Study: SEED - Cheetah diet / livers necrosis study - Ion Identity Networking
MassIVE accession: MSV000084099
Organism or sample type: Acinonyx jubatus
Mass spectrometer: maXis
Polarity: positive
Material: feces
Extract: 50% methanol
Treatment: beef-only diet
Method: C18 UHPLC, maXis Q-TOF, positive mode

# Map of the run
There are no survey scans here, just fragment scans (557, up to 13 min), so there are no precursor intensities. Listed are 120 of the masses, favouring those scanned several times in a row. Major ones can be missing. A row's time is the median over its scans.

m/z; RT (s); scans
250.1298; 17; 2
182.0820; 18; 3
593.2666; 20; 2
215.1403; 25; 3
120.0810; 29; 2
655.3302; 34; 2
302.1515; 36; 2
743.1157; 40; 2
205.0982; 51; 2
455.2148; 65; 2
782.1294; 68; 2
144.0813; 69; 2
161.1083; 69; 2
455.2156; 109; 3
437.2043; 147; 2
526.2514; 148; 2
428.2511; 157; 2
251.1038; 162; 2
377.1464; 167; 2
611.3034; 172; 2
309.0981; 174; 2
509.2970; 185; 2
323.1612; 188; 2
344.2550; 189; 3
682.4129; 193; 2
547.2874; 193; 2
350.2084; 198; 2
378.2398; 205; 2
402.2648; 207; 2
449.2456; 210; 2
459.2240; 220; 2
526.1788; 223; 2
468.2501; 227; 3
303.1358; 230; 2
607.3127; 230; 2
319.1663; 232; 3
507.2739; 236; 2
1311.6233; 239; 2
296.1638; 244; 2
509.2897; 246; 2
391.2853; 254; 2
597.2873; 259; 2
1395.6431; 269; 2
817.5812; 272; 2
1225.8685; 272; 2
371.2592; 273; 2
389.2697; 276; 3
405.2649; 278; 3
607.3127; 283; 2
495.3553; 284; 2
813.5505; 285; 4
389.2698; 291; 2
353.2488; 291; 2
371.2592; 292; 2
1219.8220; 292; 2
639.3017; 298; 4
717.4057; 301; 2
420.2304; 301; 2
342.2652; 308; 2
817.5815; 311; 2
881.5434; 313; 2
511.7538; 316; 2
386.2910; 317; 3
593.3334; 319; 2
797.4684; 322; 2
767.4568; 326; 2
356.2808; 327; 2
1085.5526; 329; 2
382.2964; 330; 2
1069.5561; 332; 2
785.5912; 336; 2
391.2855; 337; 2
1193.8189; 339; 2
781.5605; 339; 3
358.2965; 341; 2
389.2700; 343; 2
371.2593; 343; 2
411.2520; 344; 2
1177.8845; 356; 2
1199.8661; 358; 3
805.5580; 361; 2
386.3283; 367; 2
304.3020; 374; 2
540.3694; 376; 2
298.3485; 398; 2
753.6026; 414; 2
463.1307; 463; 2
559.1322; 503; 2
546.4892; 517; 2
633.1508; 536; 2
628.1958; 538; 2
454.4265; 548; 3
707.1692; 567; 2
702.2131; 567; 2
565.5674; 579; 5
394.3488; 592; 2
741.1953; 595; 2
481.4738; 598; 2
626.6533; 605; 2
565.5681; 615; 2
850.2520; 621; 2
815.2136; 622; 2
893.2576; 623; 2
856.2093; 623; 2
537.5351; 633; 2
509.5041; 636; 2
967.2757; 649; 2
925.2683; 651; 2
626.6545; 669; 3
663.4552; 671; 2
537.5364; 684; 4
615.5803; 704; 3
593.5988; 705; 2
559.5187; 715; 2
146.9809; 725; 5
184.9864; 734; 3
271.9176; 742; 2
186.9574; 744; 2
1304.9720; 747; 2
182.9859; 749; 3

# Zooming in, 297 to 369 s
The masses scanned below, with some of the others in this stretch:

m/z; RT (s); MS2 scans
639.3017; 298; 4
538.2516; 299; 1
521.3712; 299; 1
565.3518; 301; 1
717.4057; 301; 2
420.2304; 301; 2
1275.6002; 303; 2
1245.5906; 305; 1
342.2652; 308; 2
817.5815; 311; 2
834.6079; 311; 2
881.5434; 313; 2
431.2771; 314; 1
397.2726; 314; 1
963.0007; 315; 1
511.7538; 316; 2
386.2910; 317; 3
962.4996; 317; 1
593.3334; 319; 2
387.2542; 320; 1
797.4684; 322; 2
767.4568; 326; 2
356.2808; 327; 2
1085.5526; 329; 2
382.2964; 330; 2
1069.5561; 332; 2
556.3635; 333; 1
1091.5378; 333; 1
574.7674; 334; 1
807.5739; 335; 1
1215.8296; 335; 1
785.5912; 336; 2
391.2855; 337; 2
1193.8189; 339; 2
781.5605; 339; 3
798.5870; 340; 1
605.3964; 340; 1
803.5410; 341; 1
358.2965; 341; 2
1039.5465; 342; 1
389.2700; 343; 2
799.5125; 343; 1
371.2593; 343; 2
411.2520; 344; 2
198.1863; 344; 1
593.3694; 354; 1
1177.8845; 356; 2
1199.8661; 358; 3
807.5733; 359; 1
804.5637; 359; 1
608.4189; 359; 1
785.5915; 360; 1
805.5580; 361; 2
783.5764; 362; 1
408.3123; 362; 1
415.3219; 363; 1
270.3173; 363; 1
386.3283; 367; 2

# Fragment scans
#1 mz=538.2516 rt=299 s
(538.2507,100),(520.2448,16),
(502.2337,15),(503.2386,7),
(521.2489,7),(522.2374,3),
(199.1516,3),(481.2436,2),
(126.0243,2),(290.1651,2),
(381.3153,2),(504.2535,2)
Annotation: Losses from the precursor: H2O to 520.2448, 2 H2O to 502.2337.

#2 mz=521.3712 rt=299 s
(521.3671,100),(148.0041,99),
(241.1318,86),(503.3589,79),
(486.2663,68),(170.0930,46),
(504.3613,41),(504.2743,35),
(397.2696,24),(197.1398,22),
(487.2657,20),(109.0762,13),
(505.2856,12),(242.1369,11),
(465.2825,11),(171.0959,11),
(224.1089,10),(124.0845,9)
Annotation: C28H49N4O5+; most likely C28H48N4O5 as [M+H]+. No structure assigned.
Fragment ions: 109.0762 C6H9N2+; 170.0930 C7H12N3O2+; 197.1398 C9H17N4O+; 224.1089 C15H14NO+; 397.2696 C21H37N2O5+ (loss of C7H12N2); 503.3589 C28H47N4O4+ (loss of H2O); 521.3671 precursor
Candidates for C28H48N4O5 [M+H]+, with the chance of each: 0.16 CCCCCCC(O)CC=CCCCCCCCC(=O)NCCC(=O)NC(Cc1cncn1C)C(=O)O (in silico); 0.84 something else

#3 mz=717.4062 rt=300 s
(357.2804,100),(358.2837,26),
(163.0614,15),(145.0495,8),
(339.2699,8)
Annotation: The ion is C36H61O14+. Likely class: Steroids and steroid derivatives.
Fragment ions: 145.0495 C6H9O4+; 163.0614 C6H11O5+; 339.2699 C24H35O+; 357.2804 C24H37O2+

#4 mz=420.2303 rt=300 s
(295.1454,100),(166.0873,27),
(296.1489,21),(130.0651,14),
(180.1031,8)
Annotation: Tentative composition C25H30N3O3+.
Fragment ions: 130.0651 C9H8N+; 166.0873 C9H12NO2+; 180.1031 C10H14NO2+; 295.1454 C18H19N2O2+ (loss of C7H11NO)

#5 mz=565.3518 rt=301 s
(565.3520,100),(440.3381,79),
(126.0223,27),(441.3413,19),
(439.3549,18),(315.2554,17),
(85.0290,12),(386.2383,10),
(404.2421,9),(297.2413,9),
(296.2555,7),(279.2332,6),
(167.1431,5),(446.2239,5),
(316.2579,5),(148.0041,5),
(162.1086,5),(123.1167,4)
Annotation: C27H53N2O8S+; most likely C27H52N2O8S as [M+H]+. No structure assigned. Likely class: Fatty Acyls.
Fragment ions: 85.0290 C4H5O2+; 123.1167 C9H15+; 126.0223 C2H8NO3S+; 167.1431 C11H19O+; 279.2332 C18H31O2+; 297.2413 C18H33O3+; 315.2554 C18H35O4+; 386.2383 C20H36NO4S+ (loss of C7H17NO4); 439.3549 C25H47N2O4+ (loss of C2H6O4S); 440.3381 C25H46NO5+ (loss of C2H7NO3S); 565.3520 precursor
Candidates for C27H52N2O8S [M+H]+, with the chance of each: 0.22 C[N+](C)(C)CC(CC(=O)[O-])OC(=O)CCCCCCCCCCCCCCCCC(=O)NCCS(=O)(=O)O (in silico); 0.78 something else

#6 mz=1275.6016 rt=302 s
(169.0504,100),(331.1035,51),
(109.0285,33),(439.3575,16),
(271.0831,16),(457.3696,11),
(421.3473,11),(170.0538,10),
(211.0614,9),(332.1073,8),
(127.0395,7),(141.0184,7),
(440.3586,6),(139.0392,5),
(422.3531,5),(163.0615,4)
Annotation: [M+H]+ of C61H94O28; probably Soyasaponin Af, CC(=O)OCC1OC(OC2C(O)COC(OC3C(O)C(C)(C)CC4C5=CCC6C7(C)CCC(OC8OC(C(=O)O)C(O)C(O)C8OC8OC(CO)C(O)C(O)C8O)C(C)(CO)C7CCC6(C)C5(C)CCC43C)C2O)C(OC(C)=O)C(OC(C)=O)C1OC(C)=O or a near isomer. Likely class: Organooxygen compounds.
Fragment ions: 109.0285 C6H5O2+; 127.0395 C6H7O3+; 139.0392 C7H7O3+; 141.0184 C6H5O4+; 163.0615 C6H11O5+; 169.0504 C8H9O4+; 211.0614 C10H11O5+; 271.0831 C12H15O7+; 331.1035 C14H19O9+; 421.3473 C30H45O+; 439.3575 C30H47O2+; 457.3696 C30H49O3+

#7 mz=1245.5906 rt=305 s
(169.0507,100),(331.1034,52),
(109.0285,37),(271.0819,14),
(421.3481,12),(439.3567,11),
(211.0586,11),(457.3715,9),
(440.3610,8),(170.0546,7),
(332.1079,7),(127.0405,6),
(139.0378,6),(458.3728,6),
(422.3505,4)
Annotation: Tentatively Soyasaponin Ah, CC(=O)OCC1OC(OC2C(O)COC(OC3C(O)C(C)(C)CC4C5=CCC6C7(C)CCC(OC8OC(C(=O)O)C(O)C(O)C8OC8OCC(O)C(O)C8O)C(C)(CO)C7CCC6(C)C5(C)CCC43C)C2O)C(OC(C)=O)C(OC(C)=O)C1OC(C)=O or a related isomer (C60H92O27, [M+H]+). Likely class: Prenol lipids.
Fragment ions: 109.0285 C6H5O2+; 127.0405 C6H7O3+; 169.0507 C8H9O4+; 271.0819 C12H15O7+; 331.1034 C14H19O9+; 421.3481 C30H45O+; 439.3567 C30H47O2+; 457.3715 C30H49O3+

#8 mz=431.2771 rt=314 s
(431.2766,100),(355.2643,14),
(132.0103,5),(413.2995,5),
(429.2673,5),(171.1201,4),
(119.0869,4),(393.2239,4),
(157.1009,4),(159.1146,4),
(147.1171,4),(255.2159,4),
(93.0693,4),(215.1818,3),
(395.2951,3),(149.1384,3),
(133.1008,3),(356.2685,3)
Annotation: The ion is C24H40NaO5+. A better scan would help confirm this.
Fragment ions: 93.0693 C7H9+; 119.0869 C9H11+; 133.1008 C10H13+; 147.1171 C11H15+; 157.1009 C12H13+; 215.1818 C16H23+; 431.2766 precursor

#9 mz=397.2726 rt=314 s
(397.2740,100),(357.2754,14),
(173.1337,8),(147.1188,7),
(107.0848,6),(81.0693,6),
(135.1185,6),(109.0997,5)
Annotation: Tentative composition C24H38NaO3+.
Fragment ions: 81.0693 C6H9+; 135.1185 C10H15+; 173.1337 C13H17+; 397.2740 precursor

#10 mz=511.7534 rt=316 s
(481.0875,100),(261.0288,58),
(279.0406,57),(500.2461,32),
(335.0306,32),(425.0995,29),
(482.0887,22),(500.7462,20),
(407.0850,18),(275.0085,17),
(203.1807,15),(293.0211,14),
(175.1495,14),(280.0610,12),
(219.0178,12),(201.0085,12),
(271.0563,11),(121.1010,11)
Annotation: No annotation.

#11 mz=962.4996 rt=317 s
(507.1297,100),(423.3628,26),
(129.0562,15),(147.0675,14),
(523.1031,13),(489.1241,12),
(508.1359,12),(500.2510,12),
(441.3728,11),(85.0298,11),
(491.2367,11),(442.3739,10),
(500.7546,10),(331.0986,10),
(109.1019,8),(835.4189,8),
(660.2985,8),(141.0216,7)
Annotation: Tentative composition C46H76NO20+.
Fragment ions: 85.0298 C4H5O2+; 109.1019 C8H13+; 129.0562 C6H9O3+; 331.0986 C21H15O4+; 423.3628 C30H47O+; 441.3728 C30H49O2+; 500.2510 C24H38NO10+; 507.1297 C27H23O10+; 660.2985 C23H50NO20+; 835.4189 C43H63O16+

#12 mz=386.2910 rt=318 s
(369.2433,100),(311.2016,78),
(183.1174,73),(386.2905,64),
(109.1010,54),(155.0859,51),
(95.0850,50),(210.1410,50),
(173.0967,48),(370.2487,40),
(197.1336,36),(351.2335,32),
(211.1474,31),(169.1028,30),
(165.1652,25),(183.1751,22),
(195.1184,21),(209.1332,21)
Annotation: The ion is C21H40NO5+. A better scan would help confirm this.
Fragment ions: 95.0850 C7H11+; 109.1010 C8H13+; 155.0859 C12H11+; 165.1652 C12H21+; 169.1028 C13H13+; 173.0967 C12H13O+; 183.1174 C14H15+; 183.1751 C12H23O+; 195.1184 C15H15+; 197.1336 C15H17+; 209.1332 C16H17+; 211.1474 C16H19+; 386.2905 precursor

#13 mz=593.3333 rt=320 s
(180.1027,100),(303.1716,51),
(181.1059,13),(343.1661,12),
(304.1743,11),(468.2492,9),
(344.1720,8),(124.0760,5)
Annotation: Tentatively Urobilinogen, CCC1=C(C)C(Cc2[nH]c(Cc3[nH]c(CC4NC(=O)C(C)=C4CC)c(C)c3CCC(=O)O)c(CCC(=O)O)c2C)NC1=O (C33H44N4O6, [M+H]+). Likely class: Tetrapyrroles and derivatives.
Fragment ions: 124.0760 C7H10NO+; 180.1027 C10H14NO2+; 303.1716 C17H23N2O3+; 343.1661 C19H23N2O4+; 468.2492 C26H34N3O5+ (loss of C7H11NO)
Candidates for C33H44N4O6 [M+H]+, with the chance of each: 0.65 Urobilinogen, CCC1=C(C)C(Cc2[nH]c(Cc3[nH]c(CC4NC(=O)C(C)=C4CC)c(C)c3CCC(=O)O)c(CCC(=O)O)c2C)NC1=O; 0.06 CCC1=C(C)C(Cc2[nH]c(Cc3[nH]c(CC4NC(=O)C(CC)=C4C)c(C)c3CCC(=O)O)c(CCC(=O)O)c2C)NC1=O; 0.29 something else

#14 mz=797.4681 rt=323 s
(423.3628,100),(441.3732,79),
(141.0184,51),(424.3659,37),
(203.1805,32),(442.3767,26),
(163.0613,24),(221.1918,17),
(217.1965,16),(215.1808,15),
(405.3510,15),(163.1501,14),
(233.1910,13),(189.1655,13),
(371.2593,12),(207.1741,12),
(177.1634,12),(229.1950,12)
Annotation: Tentatively Soyasaponin III, CC1(C)CC(O)C2(C)CCC3(C)C(=CCC4C5(C)CCC(OC6OC(C(=O)O)C(O)C(O)C6OC6OC(CO)C(O)C(O)C6O)C(C)(CO)C5CCC43C)C2C1 or a related isomer (C42H68O14, [M+H]+). Likely class: Prenol lipids.
Fragment ions: 141.0184 C6H5O4+; 163.0613 C6H11O5+; 163.1501 C12H19+; 177.1634 C13H21+; 189.1655 C14H21+; 203.1805 C15H23+; 207.1741 C14H23O+; 215.1808 C16H23+; 217.1965 C16H25+; 221.1918 C15H25O+; 229.1950 C17H25+; 233.1910 C16H25O+; 371.2593 C24H35O3+; 405.3510 C30H45+; 423.3628 C30H47O+; 441.3732 C30H49O2+

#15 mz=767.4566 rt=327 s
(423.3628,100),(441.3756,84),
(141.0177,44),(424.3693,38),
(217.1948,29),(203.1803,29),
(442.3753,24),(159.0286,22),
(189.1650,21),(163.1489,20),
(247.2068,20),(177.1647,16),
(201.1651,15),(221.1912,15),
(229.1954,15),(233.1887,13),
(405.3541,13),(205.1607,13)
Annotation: [M+H]+ of C41H66O13; probably Soyasaponin IV, CC1(C)CC(O)C2(C)CCC3(C)C(=CCC4C5(C)CCC(OC6OC(C(=O)O)C(O)C(O)C6OC6OCC(O)C(O)C6O)C(C)(CO)C5CCC43C)C2C1 or a near isomer.
Fragment ions: 141.0177 C6H5O4+; 159.0286 C6H7O5+; 163.1489 C12H19+; 177.1647 C13H21+; 189.1650 C14H21+; 201.1651 C15H21+; 203.1803 C15H23+; 205.1607 C14H21O+; 217.1948 C16H25+; 221.1912 C15H25O+; 229.1954 C17H25+; 233.1887 C16H25O+; 247.2068 C17H27O+; 405.3541 C30H45+; 423.3628 C30H47O+; 441.3756 C30H49O2+
Candidates for C41H66O13 [M+H]+, with the chance of each: 0.31 Soyasaponin IV, CC1(C)CC(O)C2(C)CCC3(C)C(=CCC4C5(C)CCC(OC6OC(C(=O)O)C(O)C(O)C6OC6OCC(O)C(O)C6O)C(C)(CO)C5CCC43C)C2C1; 0.05 CC1(C)CC(O)C2(C)CCC3(C)C(=CCC4C5(C)CCC(OC6OC(C(=O)O)C(O)C(O)C6OC6OC(CO)C(O)C6O)C(C)(CO)C5CCC43C)C2C1; 0.64 something else

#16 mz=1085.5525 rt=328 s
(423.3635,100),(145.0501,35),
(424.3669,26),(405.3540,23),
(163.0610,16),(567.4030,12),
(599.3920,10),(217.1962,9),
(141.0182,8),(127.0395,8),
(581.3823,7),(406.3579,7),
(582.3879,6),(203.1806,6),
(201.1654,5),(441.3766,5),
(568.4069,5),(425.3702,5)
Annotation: Tentatively CC1=C(O)C(=O)CC(OC2CC(C)(C)CC3C4=CCC5C6(C)CCC(OC7OC(C(=O)O)C(O)C(O)C7OC7OC(CO)C(O)C(O)C7OC7OC(CO)C(O)C(O)C7O)C(C)(CO)C6CCC5(C)C4(C)CCC23C)O1 or a related isomer (C54H84O22, [M+H]+). Likely class: Prenol lipids.
Fragment ions: 127.0395 C6H7O3+; 141.0182 C6H5O4+; 145.0501 C6H9O4+; 163.0610 C6H11O5+; 201.1654 C15H21+; 203.1806 C15H23+; 217.1962 C16H25+; 405.3540 C30H45+; 423.3635 C30H47O+; 441.3766 C30H49O2+; 599.3920 C36H55O7+

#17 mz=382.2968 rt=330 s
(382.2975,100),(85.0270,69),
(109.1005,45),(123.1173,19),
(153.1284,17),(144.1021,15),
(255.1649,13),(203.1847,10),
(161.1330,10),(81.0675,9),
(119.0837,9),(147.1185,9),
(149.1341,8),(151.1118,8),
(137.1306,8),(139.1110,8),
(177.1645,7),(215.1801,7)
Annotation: The ion is C22H40NO4+.
Fragment ions: 109.1005 C8H13+; 123.1173 C9H15+; 139.1110 C9H15O+; 144.1021 C7H14NO2+; 147.1185 C11H15+; 149.1341 C11H17+; 151.1118 C10H15O+; 153.1284 C10H17O+; 161.1330 C12H17+; 177.1645 C13H21+; 382.2975 precursor

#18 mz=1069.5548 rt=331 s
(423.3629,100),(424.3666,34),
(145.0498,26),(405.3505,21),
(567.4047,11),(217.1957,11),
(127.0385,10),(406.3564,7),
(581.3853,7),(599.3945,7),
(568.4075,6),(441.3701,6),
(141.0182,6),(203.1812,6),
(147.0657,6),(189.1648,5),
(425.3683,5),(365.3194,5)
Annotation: [M+H]+ of C54H84O21; probably Soyasaponin bg, CC1=C(O)C(=O)CC(OC2CC(C)(C)CC3C4=CCC5C6(C)CCC(OC7OC(C(=O)O)C(O)C(O)C7OC7OC(CO)C(O)C(O)C7OC7OC(C)C(O)C(O)C7O)C(C)(CO)C6CCC5(C)C4(C)CCC23C)O1 or a near isomer.
Fragment ions: 127.0385 C6H7O3+; 141.0182 C6H5O4+; 145.0498 C6H9O4+; 147.0657 C6H11O4+; 189.1648 C14H21+; 203.1812 C15H23+; 217.1957 C16H25+; 365.3194 C27H41+; 405.3505 C30H45+; 423.3629 C30H47O+; 599.3945 C36H55O7+

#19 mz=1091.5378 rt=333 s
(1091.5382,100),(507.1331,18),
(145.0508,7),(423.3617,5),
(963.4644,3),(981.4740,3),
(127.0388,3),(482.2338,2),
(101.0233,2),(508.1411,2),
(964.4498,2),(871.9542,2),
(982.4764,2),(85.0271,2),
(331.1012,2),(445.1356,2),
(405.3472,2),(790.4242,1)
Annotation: Comes out with scan 18, and the two masses fit one molecule, C54H84O21, as [M+H]+ there and [M+Na]+ here. [M+Na]+ of C54H84O21; probably Soyasaponin bg, CC1=C(O)C(=O)CC(OC2CC(C)(C)CC3C4=CCC5C6(C)CCC(OC7OC(C(=O)O)C(O)C(O)C7OC7OC(CO)C(O)C(O)C7OC7OC(C)C(O)C(O)C7O)C(C)(CO)C6CCC5(C)C4(C)CCC23C)O1 or a near isomer. Likely class: Prenol lipids.
Fragment ions: 85.0271 C2H6NaO2+; 101.0233 C4H5O3+; 127.0388 C6H7O3+; 145.0508 C6H9O4+; 1091.5382 precursor

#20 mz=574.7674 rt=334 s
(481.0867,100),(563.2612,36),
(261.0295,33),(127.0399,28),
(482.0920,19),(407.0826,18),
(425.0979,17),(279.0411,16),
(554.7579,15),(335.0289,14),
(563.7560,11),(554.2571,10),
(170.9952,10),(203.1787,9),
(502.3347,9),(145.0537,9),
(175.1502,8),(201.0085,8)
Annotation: Unknown.

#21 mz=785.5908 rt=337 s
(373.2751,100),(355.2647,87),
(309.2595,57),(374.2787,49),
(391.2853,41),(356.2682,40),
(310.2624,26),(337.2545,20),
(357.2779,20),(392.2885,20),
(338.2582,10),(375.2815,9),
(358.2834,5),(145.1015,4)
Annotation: Tentative composition C48H81O8+.
Fragment ions: 145.1015 C11H13+; 309.2595 C23H33+; 337.2545 C24H33O+; 355.2647 C24H35O2+; 357.2779 C24H37O2+; 373.2751 C24H37O3+; 391.2853 C24H39O4+

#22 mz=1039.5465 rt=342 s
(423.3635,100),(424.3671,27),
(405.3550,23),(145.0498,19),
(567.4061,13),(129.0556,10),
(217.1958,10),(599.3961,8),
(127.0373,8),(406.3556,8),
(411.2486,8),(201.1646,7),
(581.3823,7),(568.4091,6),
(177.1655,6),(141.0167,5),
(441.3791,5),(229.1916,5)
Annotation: [M+H]+ of C53H82O20; probably 3-Rha(1-2)Ara(1-2)GluA-22-DDMP Soyasaponenol B (NMR), CC1=C(O)C(=O)CC(OC2CC(C)(C)CC3C4=CCC5C6(C)CCC(OC7OC(C(=O)O)C(O)C(O)C7OC7OCC(O)C(O)C7OC7OC(C)C(O)C(O)C7O)C(C)(CO)C6CCC5(C)C4(C)CCC23C)O1 or a near isomer. Likely class: Organooxygen compounds.
Fragment ions: 129.0556 C6H9O3+; 145.0498 C6H9O4+; 177.1655 C13H21+; 201.1646 C15H21+; 217.1958 C16H25+; 405.3550 C30H45+; 423.3635 C30H47O+; 581.3823 C36H53O6+; 599.3961 C36H55O7+

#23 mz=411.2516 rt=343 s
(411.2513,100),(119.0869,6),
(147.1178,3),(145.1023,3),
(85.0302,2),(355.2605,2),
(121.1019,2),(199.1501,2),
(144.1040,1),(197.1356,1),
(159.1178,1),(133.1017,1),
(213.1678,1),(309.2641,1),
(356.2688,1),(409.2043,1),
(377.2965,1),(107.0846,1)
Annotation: Tentative composition C24H36NaO4+.
Fragment ions: 119.0869 C9H11+; 121.1019 C9H13+; 133.1017 C10H13+; 145.1023 C11H13+; 147.1178 C11H15+; 159.1178 C12H15+; 199.1501 C15H19+; 355.2605 C22H36NaO2+ (loss of C2O2)

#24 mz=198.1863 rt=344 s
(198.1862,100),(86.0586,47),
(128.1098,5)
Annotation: Tentative composition C12H24NO+.

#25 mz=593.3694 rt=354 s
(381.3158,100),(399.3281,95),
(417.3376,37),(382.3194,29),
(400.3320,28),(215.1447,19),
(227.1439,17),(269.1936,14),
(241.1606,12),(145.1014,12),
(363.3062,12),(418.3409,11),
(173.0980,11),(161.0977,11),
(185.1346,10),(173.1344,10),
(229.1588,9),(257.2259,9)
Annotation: C33H53O9+; most likely C33H52O9 as [M+H]+. No structure assigned.
Fragment ions: 145.1014 C11H13+; 161.0977 C11H13O+; 173.0980 C12H13O+; 173.1344 C13H17+; 185.1346 C14H17+; 215.1447 C15H19O+; 227.1439 C16H19O+; 229.1588 C16H21O+; 241.1606 C17H21O+; 257.2259 C19H29+; 363.3062 C27H39+; 381.3158 C27H41O+; 399.3281 C27H43O2+ (loss of C6H10O7); 417.3376 C27H45O3+ (loss of C6H8O6)

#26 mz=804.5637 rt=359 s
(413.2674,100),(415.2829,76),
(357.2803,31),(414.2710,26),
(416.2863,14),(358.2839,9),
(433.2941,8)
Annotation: Tentative composition C39H82NO15+. The call may need more than this one scan.
Fragment ions: 357.2803 C24H37O2+; 413.2674 C26H37O4+; 415.2829 C26H39O4+
Candidates for C39H78O15 [M+NH4]+, with the chance of each: 0.24 CCCCCCCCCCCCCOCCOCCOCCOCCOCCOCCOCCOCCOCCOCCOCCOCCOCC(=O)O; 0.76 something else

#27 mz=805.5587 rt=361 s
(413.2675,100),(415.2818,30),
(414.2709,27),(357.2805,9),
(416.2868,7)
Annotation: Tentatively CC(CCC(=O)O)C1CCC2C3C(O)CC4CC(OC(=O)CCC(C)C5CCC6C7C(O)CC8CC(O)CCC8(C)C7CC(O)C56C)CCC4(C)C3CCC12C or a related isomer (C48H78O8, [M+Na]+). This ion alone may not settle the call.
Fragment ions: 415.2818 C24H40NaO4+

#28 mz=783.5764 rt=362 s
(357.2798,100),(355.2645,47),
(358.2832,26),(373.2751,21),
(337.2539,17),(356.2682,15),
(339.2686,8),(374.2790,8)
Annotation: Appears at about the same time as scan 27, and the two masses fit one molecule, C48H78O8, as [M+Na]+ there and [M+H]+ here. Tentatively CC(CCC(=O)O)C1CCC2C3C(O)CC4CC(OC(=O)CCC(C)C5CCC6C7C(O)CC8CC(O)CCC8(C)C7CC(O)C56C)CCC4(C)C3CCC12C or a related isomer (C48H78O8, [M+H]+).
Fragment ions: 337.2539 C24H33O+; 339.2686 C24H35O+; 355.2645 C24H35O2+; 357.2798 C24H37O2+; 373.2751 C24H37O3+
Candidates for C48H78O8 [M+H]+, with the chance of each: 0.38 CC(CCC(=O)O)C1CCC2C3C(O)CC4CC(OC(=O)CCC(C)C5CCC6C7C(O)CC8CC(O)CCC8(C)C7CC(O)C56C)CCC4(C)C3CCC12C; 0.10 CC(CCC(=O)OC1CCC2(C)C(C1)CC(O)C1C2CC(O)C2(C)C(C(C)CCC(=O)O)CCC12)C1CCC2C3CCC4CC(O)CCC4(C)C3CC(O)C12C; 0.07 CC(CCC(=O)OC1CCC2(C)C(C1)CC(O)C1C2CC(O)C2(C)C(C(C)CCC(=O)O)CCC12)C1CCC2C3C(O)CC4CC(O)CCC4(C)C3CCC12C; 0.45 something else

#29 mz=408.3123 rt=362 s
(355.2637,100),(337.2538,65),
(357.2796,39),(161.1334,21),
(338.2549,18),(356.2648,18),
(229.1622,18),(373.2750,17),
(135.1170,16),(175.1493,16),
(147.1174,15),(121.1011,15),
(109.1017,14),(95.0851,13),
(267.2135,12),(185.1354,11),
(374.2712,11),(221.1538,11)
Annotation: Tentatively 7alpha-hydroxy-3-oxo-5beta-cholan-24-oate, CC(CCC(=O)O)C1CCC2C3C(O)CC4CC(=O)CCC4(C)C3CCC12C or a related isomer (C24H38O4, [M+NH4]+). Likely class: Steroids and steroid derivatives.
Fragment ions: 95.0851 C7H11+; 109.1017 C8H13+; 121.1011 C9H13+; 135.1170 C10H15+; 147.1174 C11H15+; 161.1334 C12H17+; 175.1493 C13H19+; 221.1538 C14H21O2+ (loss of C10H21NO2); 337.2538 C24H33O+; 355.2637 C24H35O2+ (loss of 2 H2O + NH3); 373.2750 C24H37O3+ (loss of H2O + NH3); 374.2712 C23H36NO3+
Candidates for C24H38O4 [M+NH4]+, with the chance of each: 0.40 7alpha-hydroxy-3-oxo-5beta-cholan-24-oate, CC(CCC(=O)O)C1CCC2C3C(O)CC4CC(=O)CCC4(C)C3CCC12C; 0.24 12alpha-hydroxy-3-oxo-5beta-cholan-24-oate, CC(CCC(=O)O)C1CCC2C3CCC4CC(=O)CCC4(C)C3CC(O)C12C; 0.06 3beta-Hydroxy-11-oxo-5beta-cholan-24-oic Acid, CC(CCC(=O)O)C1CCC2C3CCC4CC(O)CCC4(C)C3C(=O)CC12C; 0.05 CC(CCC(=O)O)C1CCC2C3CC(=O)C4CC(O)CCC4(C)C3CCC12C; 0.25 something else

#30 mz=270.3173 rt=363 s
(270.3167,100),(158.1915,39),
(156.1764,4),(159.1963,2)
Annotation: [M]+ of C18H40N, probably Dimethyldioctylammonium, CCCCCCCC[N+](C)(C)CCCCCCCC. Likely class: Organonitrogen compounds.
Fragment ions: 156.1764 C10H22N+ (loss of C8H18); 158.1915 C10H24N+ (loss of C8H16); 270.3167 precursor
Candidates for C18H40N [M]+, with the chance of each: 0.83 Dimethyldioctylammonium, CCCCCCCC[N+](C)(C)CCCCCCCC; 0.17 something else

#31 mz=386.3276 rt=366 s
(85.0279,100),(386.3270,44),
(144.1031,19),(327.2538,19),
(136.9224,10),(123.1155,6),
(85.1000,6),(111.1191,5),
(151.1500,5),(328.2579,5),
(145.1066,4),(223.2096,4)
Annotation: Level 3: CAR 15:0 | C22H43NO4 | [M+H]+. Branching and the place of the chain on the backbone are not determined.
Fragment ions: 85.0279 C4H5O2+; 144.1031 C7H14NO2+; 151.1500 C11H19+; 327.2538 C19H35O4+ (loss of C3H9N); 386.3270 precursor

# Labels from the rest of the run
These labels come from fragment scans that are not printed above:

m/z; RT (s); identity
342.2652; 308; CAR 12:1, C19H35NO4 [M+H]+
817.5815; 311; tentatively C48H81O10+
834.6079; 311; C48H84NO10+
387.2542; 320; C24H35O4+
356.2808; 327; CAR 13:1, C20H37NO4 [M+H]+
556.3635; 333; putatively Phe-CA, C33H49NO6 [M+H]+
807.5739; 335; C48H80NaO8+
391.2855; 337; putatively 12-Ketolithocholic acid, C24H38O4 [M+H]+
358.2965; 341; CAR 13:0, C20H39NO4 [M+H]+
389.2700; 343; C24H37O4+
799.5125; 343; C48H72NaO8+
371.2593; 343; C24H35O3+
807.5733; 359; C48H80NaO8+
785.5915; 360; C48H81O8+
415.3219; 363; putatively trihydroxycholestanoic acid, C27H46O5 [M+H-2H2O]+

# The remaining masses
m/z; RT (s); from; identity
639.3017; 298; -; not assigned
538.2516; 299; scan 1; not assigned
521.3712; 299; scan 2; probably C28H48N4O5 [M+H]+
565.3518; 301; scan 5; probably C27H52N2O8S [M+H]+
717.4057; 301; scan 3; C36H61O14+
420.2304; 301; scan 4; tentatively C25H30N3O3+
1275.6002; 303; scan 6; likely Soyasaponin Af or an isomer, C61H94O28 [M+H]+
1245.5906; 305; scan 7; tentatively Soyasaponin Ah or an isomer, C60H92O27 [M+H]+
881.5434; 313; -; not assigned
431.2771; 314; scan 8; probably C24H40NaO5+
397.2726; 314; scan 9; tentatively C24H38NaO3+
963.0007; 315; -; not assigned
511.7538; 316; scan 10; not assigned
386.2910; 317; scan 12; probably C21H40NO5+
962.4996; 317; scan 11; tentatively C46H76NO20+
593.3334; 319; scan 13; tentatively Urobilinogen, C33H44N4O6 [M+H]+
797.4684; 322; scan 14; tentatively Soyasaponin III or an isomer, C42H68O14 [M+H]+
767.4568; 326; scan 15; likely Soyasaponin IV or an isomer, C41H66O13 [M+H]+
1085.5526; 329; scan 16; tentatively CC1=C(O)C(=O)CC(OC2CC(C)(C)CC3C4=CCC5C6(C)CCC(OC7OC(C(=O)O)C(O)C(O)C7OC7OC(CO)C(O)C(O)C7OC7OC(CO)C(O)C(O)C7O)C(C)(CO)C6CCC5(C)C4(C)CCC23C)O1 or an isomer, C54H84O22 [M+H]+
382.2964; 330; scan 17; C22H40NO4+
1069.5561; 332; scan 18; likely Soyasaponin bg or an isomer, C54H84O21 [M+H]+
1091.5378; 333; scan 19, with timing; probably [M+Na]+ of the molecule that gives 1069.5561 (likely Soyasaponin bg or an isomer)
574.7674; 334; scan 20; not assigned
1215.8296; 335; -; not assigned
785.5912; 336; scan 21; tentatively C48H81O8+
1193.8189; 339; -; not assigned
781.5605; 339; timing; probably [2M+H]+ of the molecule that gives 391.2855 (putatively 12-Ketolithocholic acid)
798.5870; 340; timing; probably [2M+NH4]+ of the molecule that gives 391.2855 (putatively 12-Ketolithocholic acid)
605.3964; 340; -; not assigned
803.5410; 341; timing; probably [2M+Na]+ of the molecule that gives 391.2855 (putatively 12-Ketolithocholic acid)
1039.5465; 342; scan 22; likely 3-Rha(1-2)Ara(1-2)GluA-22-DDMP Soyasaponenol B (NMR) or an isomer, C53H82O20 [M+H]+
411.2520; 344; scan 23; tentatively C24H36NaO4+
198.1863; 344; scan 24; tentatively C12H24NO+
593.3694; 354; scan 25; probably C33H52O9 [M+H]+
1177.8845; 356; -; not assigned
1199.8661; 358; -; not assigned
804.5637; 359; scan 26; tentatively C39H82NO15+
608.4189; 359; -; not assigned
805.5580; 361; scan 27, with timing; probably [M+Na]+ of the molecule that gives 783.5764 (C48H78O8)
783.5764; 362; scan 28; tentatively CC(CCC(=O)O)C1CCC2C3C(O)CC4CC(OC(=O)CCC(C)C5CCC6C7C(O)CC8CC(O)CCC8(C)C7CC(O)C56C)CCC4(C)C3CCC12C or an isomer, C48H78O8 [M+H]+
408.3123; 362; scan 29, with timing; tentatively 7alpha-hydroxy-3-oxo-5beta-cholan-24-oate or an isomer, C24H38O4 [M+NH4]+, though it may just be [M+Na]+ of the molecule that gives 386.3283 (CAR 15:0)
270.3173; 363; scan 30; likely Dimethyldioctylammonium, C18H40N [M]+, usually a lab contaminant
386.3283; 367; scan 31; CAR 15:0, C22H43NO4 [M+H]+

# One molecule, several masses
- At 332 s, 2 masses probably come from one molecule, likely Soyasaponin bg or an isomer (C54H84O21): 1069.5561 [M+H]+ and 1091.5378 [M+Na]+.
- At 337 s, 4 masses probably come from one molecule, putatively 12-Ketolithocholic acid (C24H38O4): 391.2855 [M+H]+, 781.5605 [2M+H]+, 803.5410 [2M+Na]+ and 798.5870 [2M+NH4]+.
- At 362 s, 2 masses probably come from one molecule, tentatively CC(CCC(=O)O)C1CCC2C3C(O)CC4CC(OC(=O)CCC(C)C5CCC6C7C(O)CC8CC(O)CCC8(C)C7CC(O)C56C)CCC4(C)C3CCC12C or an isomer (C48H78O8): 783.5764 [M+H]+ and 805.5580 [M+Na]+.